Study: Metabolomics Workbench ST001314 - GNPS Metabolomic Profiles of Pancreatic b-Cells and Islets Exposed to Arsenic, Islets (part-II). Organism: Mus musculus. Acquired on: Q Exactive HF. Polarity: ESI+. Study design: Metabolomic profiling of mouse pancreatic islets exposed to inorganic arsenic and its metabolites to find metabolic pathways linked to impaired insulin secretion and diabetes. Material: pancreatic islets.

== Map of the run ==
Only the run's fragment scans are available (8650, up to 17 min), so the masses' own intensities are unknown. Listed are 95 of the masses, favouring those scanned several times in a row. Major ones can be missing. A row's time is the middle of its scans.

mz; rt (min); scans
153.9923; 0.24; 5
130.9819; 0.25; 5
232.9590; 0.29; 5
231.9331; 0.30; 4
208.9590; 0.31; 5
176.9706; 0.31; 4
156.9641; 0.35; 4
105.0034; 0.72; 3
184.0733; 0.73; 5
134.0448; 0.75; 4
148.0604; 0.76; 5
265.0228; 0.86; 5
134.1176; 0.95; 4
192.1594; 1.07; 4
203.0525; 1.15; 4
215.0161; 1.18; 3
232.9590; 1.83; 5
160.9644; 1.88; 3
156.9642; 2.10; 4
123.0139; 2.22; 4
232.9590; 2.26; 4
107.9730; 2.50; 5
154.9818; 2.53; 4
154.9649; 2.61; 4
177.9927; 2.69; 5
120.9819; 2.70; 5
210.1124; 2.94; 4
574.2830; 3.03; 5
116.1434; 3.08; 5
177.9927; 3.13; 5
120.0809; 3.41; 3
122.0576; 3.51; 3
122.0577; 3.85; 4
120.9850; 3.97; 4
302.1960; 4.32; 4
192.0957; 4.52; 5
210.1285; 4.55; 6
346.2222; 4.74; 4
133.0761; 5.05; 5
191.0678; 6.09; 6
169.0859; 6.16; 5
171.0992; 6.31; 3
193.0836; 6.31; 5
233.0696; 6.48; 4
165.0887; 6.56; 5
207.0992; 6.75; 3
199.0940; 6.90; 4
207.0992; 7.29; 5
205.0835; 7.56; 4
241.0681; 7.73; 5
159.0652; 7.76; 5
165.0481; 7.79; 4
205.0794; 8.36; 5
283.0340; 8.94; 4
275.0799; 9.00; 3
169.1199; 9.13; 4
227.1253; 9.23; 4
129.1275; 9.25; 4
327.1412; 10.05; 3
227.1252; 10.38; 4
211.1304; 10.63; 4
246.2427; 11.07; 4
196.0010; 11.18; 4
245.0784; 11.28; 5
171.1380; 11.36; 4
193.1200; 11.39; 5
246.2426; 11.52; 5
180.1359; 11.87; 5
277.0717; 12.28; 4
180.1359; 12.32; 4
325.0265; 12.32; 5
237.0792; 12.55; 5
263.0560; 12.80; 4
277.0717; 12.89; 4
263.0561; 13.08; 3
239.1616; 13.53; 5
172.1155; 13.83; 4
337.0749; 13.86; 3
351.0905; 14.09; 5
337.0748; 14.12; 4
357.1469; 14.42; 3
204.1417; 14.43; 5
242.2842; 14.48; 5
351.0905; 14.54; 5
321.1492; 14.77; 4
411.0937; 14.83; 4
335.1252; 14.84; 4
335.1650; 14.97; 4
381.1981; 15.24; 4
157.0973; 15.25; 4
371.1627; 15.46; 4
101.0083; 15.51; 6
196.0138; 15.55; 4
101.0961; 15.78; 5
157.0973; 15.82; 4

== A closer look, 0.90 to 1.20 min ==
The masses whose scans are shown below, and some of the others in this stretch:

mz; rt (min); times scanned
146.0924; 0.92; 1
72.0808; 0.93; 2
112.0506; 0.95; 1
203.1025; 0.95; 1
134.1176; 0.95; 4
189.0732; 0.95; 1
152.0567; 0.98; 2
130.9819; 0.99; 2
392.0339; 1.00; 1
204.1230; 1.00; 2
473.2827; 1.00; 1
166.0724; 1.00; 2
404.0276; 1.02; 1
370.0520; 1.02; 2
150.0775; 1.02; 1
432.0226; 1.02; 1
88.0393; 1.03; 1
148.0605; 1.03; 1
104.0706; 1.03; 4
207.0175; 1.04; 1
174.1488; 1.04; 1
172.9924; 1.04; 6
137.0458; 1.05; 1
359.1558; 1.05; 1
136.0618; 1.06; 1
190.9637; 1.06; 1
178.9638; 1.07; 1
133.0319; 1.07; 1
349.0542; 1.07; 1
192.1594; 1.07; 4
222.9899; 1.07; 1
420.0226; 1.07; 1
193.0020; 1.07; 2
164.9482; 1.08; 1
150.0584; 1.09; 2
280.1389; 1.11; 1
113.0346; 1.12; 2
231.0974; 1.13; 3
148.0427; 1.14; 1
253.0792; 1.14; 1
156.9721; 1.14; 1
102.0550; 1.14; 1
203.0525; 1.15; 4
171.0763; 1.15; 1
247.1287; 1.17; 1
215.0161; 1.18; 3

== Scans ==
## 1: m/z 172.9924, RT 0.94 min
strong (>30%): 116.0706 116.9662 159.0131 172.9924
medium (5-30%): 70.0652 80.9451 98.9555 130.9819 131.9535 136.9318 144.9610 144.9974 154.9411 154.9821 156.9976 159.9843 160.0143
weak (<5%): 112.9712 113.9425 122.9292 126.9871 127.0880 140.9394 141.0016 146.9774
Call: Reads as inorganic or metal-containing ion. Confidence 0.80.

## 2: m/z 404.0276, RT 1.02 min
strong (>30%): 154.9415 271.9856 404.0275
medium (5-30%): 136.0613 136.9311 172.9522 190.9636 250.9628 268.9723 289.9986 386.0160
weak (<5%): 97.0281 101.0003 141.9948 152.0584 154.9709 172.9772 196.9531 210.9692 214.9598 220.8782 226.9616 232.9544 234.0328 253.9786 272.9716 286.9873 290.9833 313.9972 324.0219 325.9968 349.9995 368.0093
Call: Reads as inorganic or metal-containing ion. Confidence 0.80.

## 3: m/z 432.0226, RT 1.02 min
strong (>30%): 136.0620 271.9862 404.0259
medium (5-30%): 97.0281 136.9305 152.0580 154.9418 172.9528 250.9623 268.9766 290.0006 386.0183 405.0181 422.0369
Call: Not annotated.

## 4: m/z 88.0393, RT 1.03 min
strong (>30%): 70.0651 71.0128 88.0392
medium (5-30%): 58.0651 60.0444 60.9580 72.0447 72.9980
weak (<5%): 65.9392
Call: Ion formula C3H6NO2+; adduct and structure open. Possibly formed in the source.

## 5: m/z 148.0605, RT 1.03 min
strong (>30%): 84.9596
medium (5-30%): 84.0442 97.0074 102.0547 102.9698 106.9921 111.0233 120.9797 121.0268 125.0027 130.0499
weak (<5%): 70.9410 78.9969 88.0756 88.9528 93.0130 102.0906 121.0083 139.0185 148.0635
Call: Ion formula C5H10NO4+; adduct and structure open. Much of the strong signal is not assigned to this ion.

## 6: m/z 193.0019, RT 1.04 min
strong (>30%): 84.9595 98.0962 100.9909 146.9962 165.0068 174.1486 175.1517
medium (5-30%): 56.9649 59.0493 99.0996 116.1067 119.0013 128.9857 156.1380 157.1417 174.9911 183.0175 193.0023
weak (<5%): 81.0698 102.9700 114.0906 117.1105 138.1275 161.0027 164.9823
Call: Reads as calcium adduct ion (CaC4H9O6+). Confidence 0.62.

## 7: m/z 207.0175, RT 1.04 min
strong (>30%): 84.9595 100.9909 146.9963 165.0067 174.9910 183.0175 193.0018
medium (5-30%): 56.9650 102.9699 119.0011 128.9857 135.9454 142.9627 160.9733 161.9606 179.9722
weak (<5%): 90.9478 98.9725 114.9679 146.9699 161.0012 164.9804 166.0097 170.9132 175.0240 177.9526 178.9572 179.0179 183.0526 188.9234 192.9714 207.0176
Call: Reads as calcium adduct ion (CaC6H10NO3Na+). Confidence 0.79.

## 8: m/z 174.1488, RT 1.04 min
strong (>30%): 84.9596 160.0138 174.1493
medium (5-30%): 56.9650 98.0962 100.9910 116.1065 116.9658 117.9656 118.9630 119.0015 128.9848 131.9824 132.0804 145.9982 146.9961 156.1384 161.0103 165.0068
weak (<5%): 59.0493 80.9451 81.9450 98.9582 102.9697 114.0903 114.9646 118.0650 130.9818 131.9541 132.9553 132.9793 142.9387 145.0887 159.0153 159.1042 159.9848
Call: Ion formula C9H20NO2+; adduct and structure open. Much of the strong signal is not assigned to this ion.

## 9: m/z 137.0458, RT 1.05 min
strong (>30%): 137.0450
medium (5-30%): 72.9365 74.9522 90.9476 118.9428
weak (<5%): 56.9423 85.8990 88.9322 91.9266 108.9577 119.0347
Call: Tentative composition C5H5N4O+.

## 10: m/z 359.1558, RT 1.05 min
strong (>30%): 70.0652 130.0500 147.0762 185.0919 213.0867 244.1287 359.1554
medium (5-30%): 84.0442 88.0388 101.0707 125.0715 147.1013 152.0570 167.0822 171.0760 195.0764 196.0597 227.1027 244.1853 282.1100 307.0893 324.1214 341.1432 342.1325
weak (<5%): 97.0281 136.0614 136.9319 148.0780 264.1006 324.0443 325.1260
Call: [M+H]+ of C14H22N4O7; a weak lead is Asp-Pro-Gln, NC(=O)CCC(NC(=O)C1CCCN1C(=O)C(N)CC(=O)O)C(=O)O or something close to it. Confidence 0.64. Class: Polypeptides.
Assigned peaks: 359.1554: precursor; 244.1287: C10H18N3O4+ loss of C4H5NO3; 227.1027: C10H15N2O4+ loss of C4H8N2O3; 213.0867: C9H13N2O4+ loss of C5H10N2O3; 196.0597: C9H10NO4+ loss of C5H13N3O3; 195.0764: C9H11N2O3+ loss of C5H12N2O4; 185.0919: C8H13N2O3+ loss of C6H10N2O4; 171.0760: C7H11N2O3+ loss of C7H12N2O4; 167.0822: C8H11N2O2+ loss of C6H12N2O5; 147.1013: C7H15O3+; 147.0762: C5H11N2O3+; 130.0500: C5H8NO3+; 125.0715: C6H9N2O+; 101.0707: C4H9N2O+; 88.0388: C3H6NO2+; 84.0442: C4H6NO+; 70.0652: C4H8N+

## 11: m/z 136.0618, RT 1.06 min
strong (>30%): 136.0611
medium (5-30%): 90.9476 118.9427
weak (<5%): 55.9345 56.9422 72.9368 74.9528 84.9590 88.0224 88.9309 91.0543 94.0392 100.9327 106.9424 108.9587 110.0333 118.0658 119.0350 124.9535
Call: Reads as inorganic or metal-containing ion. Confidence 0.80.

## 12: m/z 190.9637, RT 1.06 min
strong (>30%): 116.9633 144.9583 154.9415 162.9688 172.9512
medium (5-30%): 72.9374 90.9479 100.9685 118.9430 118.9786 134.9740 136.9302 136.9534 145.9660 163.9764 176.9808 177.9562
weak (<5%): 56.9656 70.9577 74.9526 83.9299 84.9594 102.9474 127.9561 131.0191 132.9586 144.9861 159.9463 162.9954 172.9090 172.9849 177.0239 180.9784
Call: Reads as inorganic or metal-containing ion. Confidence 0.80.

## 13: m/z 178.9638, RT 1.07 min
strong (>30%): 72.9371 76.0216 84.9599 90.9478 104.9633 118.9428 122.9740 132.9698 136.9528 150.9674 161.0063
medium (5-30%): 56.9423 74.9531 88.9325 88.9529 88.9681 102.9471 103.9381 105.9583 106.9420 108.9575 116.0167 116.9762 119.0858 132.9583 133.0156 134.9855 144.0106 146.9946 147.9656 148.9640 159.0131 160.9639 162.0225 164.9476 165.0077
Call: Reads as inorganic or metal-containing ion. Confidence 0.80.

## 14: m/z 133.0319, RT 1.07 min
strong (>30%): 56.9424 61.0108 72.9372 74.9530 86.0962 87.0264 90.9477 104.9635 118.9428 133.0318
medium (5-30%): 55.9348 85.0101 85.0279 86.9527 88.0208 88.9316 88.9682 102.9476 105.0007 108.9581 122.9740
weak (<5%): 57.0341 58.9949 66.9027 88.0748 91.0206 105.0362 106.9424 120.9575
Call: Losses from the precursor: CH2O2 to 87.0264, CH4S to 85.0279.

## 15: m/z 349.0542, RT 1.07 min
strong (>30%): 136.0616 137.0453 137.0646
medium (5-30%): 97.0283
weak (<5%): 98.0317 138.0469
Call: No annotation.

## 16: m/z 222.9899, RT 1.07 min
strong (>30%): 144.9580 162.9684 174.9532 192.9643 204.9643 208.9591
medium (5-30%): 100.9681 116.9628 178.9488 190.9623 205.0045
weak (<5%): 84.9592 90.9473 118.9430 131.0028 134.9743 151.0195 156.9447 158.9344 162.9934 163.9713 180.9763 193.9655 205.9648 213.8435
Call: Reads as inorganic or metal-containing ion. Confidence 0.65.

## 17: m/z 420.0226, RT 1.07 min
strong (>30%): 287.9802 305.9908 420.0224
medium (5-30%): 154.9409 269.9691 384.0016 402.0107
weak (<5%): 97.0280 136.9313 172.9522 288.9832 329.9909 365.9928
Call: Losses from the precursor: H2O to 402.0107, C5H8O4 to 287.9802. Tentative formulas, best first: C12H17NNaO10P2+ 0.26.

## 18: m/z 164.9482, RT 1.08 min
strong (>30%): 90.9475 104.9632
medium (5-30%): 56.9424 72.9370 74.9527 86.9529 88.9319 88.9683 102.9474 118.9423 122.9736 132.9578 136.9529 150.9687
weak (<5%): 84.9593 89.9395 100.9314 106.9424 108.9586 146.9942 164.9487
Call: Reads as iron adduct ion (FeC2H5O5+). Confidence 0.97.

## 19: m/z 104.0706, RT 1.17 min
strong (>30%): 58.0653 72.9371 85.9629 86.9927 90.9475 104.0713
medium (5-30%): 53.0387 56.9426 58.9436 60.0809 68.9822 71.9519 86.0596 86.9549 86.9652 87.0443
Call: Likely formula C4H9NO2 ([M+H]+, ion C4H10NO2+).

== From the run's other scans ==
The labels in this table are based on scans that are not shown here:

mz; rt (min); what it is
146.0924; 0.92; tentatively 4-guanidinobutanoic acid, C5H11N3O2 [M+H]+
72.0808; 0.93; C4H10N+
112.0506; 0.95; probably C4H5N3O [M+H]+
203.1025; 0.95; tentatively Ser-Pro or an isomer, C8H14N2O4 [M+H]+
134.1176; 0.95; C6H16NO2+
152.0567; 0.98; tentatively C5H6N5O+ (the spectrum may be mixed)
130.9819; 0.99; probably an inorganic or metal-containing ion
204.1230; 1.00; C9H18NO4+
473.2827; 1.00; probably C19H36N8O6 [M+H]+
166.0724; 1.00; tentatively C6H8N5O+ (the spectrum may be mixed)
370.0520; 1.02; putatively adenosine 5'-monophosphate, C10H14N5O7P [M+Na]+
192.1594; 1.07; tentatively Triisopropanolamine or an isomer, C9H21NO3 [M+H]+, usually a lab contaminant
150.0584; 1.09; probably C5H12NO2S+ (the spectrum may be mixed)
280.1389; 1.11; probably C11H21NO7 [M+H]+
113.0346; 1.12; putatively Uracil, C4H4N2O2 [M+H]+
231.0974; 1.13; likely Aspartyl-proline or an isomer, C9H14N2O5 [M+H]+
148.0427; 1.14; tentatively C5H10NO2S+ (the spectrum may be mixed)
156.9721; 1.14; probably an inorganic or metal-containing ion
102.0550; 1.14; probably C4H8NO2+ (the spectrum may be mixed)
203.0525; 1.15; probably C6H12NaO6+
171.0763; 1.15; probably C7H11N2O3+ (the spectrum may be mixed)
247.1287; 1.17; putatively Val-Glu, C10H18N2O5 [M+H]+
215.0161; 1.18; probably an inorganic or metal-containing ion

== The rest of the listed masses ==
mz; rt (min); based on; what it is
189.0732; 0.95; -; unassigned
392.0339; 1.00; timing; probably [M+2Na-H]+ of the molecule that gives 370.0520 (putatively adenosine 5'-monophosphate)
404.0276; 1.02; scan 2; probably an inorganic or metal-containing ion
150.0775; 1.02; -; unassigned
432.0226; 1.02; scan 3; unassigned
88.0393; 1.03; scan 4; probably C3H6NO2+
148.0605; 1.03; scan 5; probably C5H10NO4+ (the spectrum may be mixed)
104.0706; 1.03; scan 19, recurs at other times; probably C4H9NO2 [M+H]+ (perhaps background, or a peak's tail)
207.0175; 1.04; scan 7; probably a calcium adduct ion
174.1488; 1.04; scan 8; probably C9H20NO2+ (the spectrum may be mixed)
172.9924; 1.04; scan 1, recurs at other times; probably an inorganic or metal-containing ion (perhaps background, or a peak's tail)
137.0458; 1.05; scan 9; tentatively C5H5N4O+
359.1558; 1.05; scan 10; tentatively Asp-Pro-Gln or an isomer, C14H22N4O7 [M+H]+
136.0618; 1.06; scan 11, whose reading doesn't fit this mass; unassigned
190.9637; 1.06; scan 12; probably an inorganic or metal-containing ion
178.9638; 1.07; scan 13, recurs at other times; probably an inorganic or metal-containing ion (perhaps background, or a peak's tail)
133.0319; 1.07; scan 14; unassigned
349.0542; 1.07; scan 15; unassigned
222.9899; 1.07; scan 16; probably an inorganic or metal-containing ion
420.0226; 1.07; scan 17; unassigned
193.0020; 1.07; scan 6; probably a calcium adduct ion
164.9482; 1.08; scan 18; probably an iron adduct ion
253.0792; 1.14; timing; probably [M+Na]+ of the molecule that gives 231.0974 (likely Aspartyl-proline or an isomer)

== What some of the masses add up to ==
- At 1.02 min, 2 masses probably come from one molecule, putatively adenosine 5'-monophosphate (C10H14N5O7P): 370.0520 [M+Na]+ and 392.0339 [M+2Na-H]+.
- At 1.13 min, 2 masses probably come from one molecule, likely Aspartyl-proline or an isomer (C9H14N2O5): 231.0974 [M+H]+ and 253.0792 [M+Na]+.